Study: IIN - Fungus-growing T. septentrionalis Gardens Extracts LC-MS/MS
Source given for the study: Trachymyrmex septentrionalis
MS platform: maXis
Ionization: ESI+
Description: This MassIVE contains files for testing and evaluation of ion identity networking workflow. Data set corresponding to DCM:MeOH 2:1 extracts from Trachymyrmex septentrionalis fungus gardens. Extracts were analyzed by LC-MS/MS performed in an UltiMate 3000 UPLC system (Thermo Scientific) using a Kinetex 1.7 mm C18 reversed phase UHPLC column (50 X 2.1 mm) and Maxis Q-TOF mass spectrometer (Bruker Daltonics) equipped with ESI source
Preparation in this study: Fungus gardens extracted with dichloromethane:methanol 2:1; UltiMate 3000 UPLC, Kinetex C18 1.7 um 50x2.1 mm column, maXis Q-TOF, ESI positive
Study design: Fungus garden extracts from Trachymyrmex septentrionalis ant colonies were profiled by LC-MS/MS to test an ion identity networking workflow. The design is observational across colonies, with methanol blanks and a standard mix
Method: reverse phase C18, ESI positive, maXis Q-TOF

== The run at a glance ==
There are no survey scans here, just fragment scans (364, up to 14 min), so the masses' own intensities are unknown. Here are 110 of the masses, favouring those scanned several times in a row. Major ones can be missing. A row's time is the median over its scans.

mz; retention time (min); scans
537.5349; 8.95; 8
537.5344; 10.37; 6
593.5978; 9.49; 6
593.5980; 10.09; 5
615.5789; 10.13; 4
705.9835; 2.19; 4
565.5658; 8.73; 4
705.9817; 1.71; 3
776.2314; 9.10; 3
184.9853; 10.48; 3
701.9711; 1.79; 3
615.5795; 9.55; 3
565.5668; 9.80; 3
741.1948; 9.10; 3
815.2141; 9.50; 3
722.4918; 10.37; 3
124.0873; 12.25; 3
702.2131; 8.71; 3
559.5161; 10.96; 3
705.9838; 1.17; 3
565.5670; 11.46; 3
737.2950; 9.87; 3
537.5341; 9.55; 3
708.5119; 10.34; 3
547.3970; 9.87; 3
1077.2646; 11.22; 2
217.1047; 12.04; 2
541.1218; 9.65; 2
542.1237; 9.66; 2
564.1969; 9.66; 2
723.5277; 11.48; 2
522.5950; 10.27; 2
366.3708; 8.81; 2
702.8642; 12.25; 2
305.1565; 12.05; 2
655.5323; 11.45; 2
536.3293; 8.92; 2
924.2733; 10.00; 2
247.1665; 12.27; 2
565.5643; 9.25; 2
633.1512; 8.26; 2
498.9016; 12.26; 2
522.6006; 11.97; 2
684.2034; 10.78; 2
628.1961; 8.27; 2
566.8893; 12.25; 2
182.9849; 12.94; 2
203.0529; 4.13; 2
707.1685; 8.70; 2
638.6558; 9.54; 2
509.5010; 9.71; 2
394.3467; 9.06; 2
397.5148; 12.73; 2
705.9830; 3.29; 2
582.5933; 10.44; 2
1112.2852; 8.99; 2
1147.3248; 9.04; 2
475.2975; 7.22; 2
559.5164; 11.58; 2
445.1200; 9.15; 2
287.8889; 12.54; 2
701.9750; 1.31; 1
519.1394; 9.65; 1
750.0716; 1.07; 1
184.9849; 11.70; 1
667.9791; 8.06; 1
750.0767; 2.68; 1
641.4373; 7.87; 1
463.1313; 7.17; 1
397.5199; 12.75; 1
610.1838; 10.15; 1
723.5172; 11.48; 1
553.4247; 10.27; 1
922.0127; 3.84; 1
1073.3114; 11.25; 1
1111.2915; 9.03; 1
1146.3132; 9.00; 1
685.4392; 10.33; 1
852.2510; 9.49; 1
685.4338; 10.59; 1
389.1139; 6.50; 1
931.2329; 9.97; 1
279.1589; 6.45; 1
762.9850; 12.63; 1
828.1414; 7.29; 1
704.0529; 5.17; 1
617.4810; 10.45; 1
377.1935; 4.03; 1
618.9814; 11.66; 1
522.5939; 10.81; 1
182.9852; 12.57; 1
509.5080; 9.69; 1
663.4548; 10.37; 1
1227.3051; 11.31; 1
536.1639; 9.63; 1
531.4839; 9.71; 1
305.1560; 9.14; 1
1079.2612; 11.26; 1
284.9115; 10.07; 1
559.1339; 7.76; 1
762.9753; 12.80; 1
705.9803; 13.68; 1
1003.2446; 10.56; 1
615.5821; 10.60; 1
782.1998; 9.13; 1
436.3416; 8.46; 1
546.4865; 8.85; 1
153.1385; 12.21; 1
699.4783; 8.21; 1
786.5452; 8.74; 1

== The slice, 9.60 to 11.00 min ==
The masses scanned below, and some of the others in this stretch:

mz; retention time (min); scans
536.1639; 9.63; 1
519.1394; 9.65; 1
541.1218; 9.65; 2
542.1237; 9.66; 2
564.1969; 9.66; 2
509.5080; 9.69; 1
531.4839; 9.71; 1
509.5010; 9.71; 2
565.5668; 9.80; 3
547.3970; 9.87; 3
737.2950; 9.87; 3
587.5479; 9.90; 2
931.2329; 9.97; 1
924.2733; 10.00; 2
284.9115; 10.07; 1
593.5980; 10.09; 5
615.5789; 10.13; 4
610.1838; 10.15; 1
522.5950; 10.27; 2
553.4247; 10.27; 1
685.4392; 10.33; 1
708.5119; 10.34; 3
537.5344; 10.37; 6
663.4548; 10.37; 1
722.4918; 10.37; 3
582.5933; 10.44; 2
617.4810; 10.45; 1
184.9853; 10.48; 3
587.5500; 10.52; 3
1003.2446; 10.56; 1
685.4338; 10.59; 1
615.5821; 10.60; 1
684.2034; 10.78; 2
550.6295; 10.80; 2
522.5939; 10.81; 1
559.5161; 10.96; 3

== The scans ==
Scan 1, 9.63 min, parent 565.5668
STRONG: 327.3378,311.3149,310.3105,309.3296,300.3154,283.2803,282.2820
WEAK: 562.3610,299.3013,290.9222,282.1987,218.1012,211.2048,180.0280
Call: Tentative composition C36H73N2O2+. Much of the strong signal is not assigned to this ion.

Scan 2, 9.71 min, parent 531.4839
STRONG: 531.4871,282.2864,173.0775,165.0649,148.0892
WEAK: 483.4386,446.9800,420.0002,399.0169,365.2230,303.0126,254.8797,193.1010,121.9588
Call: Composition C32H64N2NaO2+; not identified further. Another ion of the same compound would help confirm this.

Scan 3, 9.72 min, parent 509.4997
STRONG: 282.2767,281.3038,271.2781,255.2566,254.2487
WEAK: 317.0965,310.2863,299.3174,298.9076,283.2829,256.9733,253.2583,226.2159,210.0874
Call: Likely formula C32H64N2O2 ([M+H]+, ion C32H65N2O2+). A better scan would help confirm this.
Peak formulas, by exact mass: 282.2767: C18H36NO+; 254.2487: C16H32NO+; 226.2159: C14H28NO+
Ranked candidates for C32H64N2O2 [M+H]+: N-[2-(tetradecanoylamino)ethyl]hexadecanamide, CCCCCCCCCCCCCCCC(=O)NCCNC(=O)CCCCCCCCCCCCC 0.41; not listed 0.59

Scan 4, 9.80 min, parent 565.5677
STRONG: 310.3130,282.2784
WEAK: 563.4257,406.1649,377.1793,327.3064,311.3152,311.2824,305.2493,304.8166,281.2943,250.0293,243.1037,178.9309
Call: [M+H]+ of C36H72N2O2; a weak lead is N-[2-(hexadecanoylamino)ethyl]octadecanamide, CCCCCCCCCCCCCCCCCC(=O)NCCNC(=O)CCCCCCCCCCCCCCC or something close to it. A better scan would help confirm this.
Peak formulas, by exact mass: 305.2493: C20H33O2+; 282.2784: C18H36NO+; 281.2943: C18H37N2+

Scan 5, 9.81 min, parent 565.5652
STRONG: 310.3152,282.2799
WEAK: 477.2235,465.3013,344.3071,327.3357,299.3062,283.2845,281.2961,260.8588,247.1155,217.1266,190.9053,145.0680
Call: Tentative composition C36H73N2O2+. Much of the strong signal is not assigned to this ion.

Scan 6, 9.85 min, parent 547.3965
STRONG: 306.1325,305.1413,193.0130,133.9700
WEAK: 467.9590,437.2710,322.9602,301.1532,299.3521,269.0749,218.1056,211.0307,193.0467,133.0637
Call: Tentative composition C33H55O6+.

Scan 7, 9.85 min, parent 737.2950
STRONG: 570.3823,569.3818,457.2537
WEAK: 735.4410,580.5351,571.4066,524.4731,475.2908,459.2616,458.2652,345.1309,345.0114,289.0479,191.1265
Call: No confident formula. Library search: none.

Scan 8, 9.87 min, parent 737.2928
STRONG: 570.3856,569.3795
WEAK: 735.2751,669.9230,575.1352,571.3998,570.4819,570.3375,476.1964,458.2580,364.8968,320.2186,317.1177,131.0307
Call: No confident formula. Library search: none.

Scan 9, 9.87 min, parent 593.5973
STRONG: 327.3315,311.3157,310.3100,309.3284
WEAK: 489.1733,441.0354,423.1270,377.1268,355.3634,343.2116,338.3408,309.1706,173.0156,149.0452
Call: Tentative composition C38H77N2O2+. This spectrum alone may not be enough to confirm it.
Peak formulas, by exact mass: 338.3408: C22H44NO+; 310.3100: C20H40NO+; 309.3284: C20H41N2+
Ranked candidates for C38H76N2O2 [M+H]+: CCCCCCCCCCCCCCCCCC(=O)NCCNC(=O)CCCCCCCCCCCCCCCCC 0.39; not listed 0.61

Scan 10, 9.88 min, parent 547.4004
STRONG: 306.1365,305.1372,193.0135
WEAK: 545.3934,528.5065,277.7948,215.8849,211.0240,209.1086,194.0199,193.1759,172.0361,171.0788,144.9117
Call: Likely formula C33H54O6 ([M+H]+, ion C33H55O6+). Likely class: Benzene and substituted derivatives. A better scan would help confirm this.
Peak formulas, by exact mass: 305.1372: C17H21O5+; 211.0240: C9H7O6+; 193.0135: C9H5O5+
Ranked candidates for C33H54O6 [M+H]+: Tris(2-ethylhexyl)trimellitate, CCCCC(CC)COC(=O)c1ccc(C(=O)OCC(CC)CCCC)c(C(=O)OCC(CC)CCCC)c1 0.35; trioctyl benzene-1,2,4-tricarboxylate, CCCCCCCCOC(=O)c1ccc(C(=O)OCCCCCCCC)c(C(=O)OCCCCCCCC)c1 0.19; CCCCCC(C)COC(=O)c1ccc(C(=O)OCCC(C)CCCC)c(C(=O)OCCCCC(C)CC)c1 0.07; not listed 0.39

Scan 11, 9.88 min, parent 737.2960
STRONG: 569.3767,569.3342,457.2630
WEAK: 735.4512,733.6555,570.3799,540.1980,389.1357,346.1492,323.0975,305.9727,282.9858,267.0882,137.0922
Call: Ranked ion formulas (unconfirmed): C39H49N2O8S2+ 0.10. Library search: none.

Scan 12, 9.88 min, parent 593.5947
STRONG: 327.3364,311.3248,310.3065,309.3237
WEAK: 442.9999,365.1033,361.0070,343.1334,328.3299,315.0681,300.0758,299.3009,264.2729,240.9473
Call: Tentative composition C38H77N2O2+. Much of the strong signal is not assigned to this ion.

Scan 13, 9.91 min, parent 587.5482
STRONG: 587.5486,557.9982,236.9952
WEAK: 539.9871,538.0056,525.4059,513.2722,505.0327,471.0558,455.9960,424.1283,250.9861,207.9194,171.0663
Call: Tentative composition C36H72N2NaO2+. Another ion of the same compound would help confirm this. Much of the strong signal is not assigned to this ion.

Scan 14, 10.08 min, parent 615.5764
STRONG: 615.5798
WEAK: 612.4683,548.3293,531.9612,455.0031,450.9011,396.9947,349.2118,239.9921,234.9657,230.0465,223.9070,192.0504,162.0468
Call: Tentative composition C38H76N2NaO2+. Another ion of the same compound would help confirm this.

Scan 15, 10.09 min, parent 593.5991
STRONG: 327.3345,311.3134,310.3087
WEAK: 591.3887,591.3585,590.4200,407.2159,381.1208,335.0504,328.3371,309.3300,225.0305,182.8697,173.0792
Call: Likely formula C38H76N2O2 ([M+H]+, ion C38H77N2O2+).
Peak formulas, by exact mass: 327.3345: C20H43N2O+; 310.3087: C20H40NO+
Ranked candidates for C38H76N2O2 [M+H]+: CCCCCCCCCCCCCCCCCC(=O)NCCNC(=O)CCCCCCCCCCCCCCCCC 0.48; CC(C)CCCCCCCCCCCCCCC(=O)NCCNC(=O)CCCCCCCCCCCCCCC(C)C 0.04; not listed 0.48

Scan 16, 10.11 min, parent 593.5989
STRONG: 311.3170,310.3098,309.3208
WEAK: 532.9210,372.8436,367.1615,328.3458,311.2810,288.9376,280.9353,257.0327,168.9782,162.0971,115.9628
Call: Likely formula C38H76N2O2 ([M+H]+, ion C38H77N2O2+).
Peak formulas, by exact mass: 310.3098: C20H40NO+
Ranked candidates for C38H76N2O2 [M+H]+: CCCCCCCCCCCCCCCCCC(=O)NCCNC(=O)CCCCCCCCCCCCCCCCC 0.48; CC(C)CCCCCCCCCCCCCCC(=O)NCCNC(=O)CCCCCCCCCCCCCCC(C)C 0.08; not listed 0.44

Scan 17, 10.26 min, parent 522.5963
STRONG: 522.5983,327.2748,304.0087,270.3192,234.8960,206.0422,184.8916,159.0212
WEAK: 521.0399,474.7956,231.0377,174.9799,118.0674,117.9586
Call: Tentative composition C36H76N+. Much of the strong signal is not assigned to this ion.

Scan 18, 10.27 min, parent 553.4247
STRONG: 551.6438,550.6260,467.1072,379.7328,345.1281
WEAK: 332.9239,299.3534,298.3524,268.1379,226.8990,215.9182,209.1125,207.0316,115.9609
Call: Tentative composition C34H58NaO4+. Another ion of the same compound would help confirm this. Much of the strong signal is not assigned to this ion.

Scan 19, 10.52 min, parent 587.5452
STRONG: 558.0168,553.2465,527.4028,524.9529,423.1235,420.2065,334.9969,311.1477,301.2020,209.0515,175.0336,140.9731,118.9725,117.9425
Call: Tentative composition C36H72N2NaO2+. Another ion of the same compound would help confirm this. Much of the strong signal is not assigned to this ion.

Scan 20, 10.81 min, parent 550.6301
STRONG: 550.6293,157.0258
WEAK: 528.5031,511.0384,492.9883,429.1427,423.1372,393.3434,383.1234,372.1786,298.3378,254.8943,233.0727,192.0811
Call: Tentative composition C38H80N+. A better scan would help confirm this.

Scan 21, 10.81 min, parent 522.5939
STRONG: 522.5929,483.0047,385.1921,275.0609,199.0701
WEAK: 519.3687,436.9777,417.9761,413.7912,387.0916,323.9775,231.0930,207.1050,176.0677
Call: Tentative composition C36H76N+. A better scan would help confirm this. Much of the strong signal is not assigned to this ion.

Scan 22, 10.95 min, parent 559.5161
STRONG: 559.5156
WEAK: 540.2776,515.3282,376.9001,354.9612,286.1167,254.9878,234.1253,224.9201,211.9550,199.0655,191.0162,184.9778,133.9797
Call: Tentative composition C34H68N2NaO2+. Another ion of the same compound would help confirm this.

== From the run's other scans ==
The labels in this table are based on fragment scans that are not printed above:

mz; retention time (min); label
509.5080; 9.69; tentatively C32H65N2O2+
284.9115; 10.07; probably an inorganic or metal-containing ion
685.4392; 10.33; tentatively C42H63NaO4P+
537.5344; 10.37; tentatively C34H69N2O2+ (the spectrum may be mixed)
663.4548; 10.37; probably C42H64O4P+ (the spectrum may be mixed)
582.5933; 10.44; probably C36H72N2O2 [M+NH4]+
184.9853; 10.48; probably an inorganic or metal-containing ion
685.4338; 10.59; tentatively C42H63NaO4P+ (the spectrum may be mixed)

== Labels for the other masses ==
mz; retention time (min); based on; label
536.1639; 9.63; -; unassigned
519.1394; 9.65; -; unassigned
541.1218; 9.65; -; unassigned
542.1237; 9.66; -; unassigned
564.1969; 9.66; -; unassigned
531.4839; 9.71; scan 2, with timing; probably [M+Na]+ of the molecule that gives 509.5010 (C32H64N2O2)
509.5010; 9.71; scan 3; probably C32H64N2O2 [M+H]+
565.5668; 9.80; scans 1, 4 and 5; tentatively N-[2-(hexadecanoylamino)ethyl]octadecanamide or an isomer, C36H72N2O2 [M+H]+, usually a lab contaminant
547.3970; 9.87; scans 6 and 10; probably C33H54O6 [M+H]+
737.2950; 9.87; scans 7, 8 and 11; unassigned
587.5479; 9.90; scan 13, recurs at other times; tentatively C36H72N2NaO2+ (the spectrum may be mixed) (perhaps background, or a peak's tail)
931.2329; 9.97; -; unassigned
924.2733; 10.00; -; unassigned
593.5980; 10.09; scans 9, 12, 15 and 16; probably C38H76N2O2 [M+H]+
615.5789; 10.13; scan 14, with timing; probably [M+Na]+ of the molecule that gives 593.5980 (C38H76N2O2)
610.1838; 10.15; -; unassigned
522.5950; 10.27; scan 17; tentatively C36H76N+ (the spectrum may be mixed)
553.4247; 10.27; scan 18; tentatively C34H58NaO4+ (the spectrum may be mixed)
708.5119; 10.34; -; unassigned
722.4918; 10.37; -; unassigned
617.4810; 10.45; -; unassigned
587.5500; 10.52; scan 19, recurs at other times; tentatively C36H72N2NaO2+ (the spectrum may be mixed) (perhaps background, or a peak's tail)
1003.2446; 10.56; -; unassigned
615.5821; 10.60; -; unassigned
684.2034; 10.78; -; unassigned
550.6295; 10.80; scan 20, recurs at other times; tentatively C38H80N+ (perhaps background, or a peak's tail)
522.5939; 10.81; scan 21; tentatively C36H76N+ (the spectrum may be mixed)
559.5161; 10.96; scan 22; tentatively C34H68N2NaO2+

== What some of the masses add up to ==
- At 9.71 min, 2 masses probably come from one molecule, C32H64N2O2: 509.5010 [M+H]+ and 531.4839 [M+Na]+.
- At 10.09 min, 2 masses probably come from one molecule, C38H76N2O2: 593.5980 [M+H]+ and 615.5789 [M+Na]+.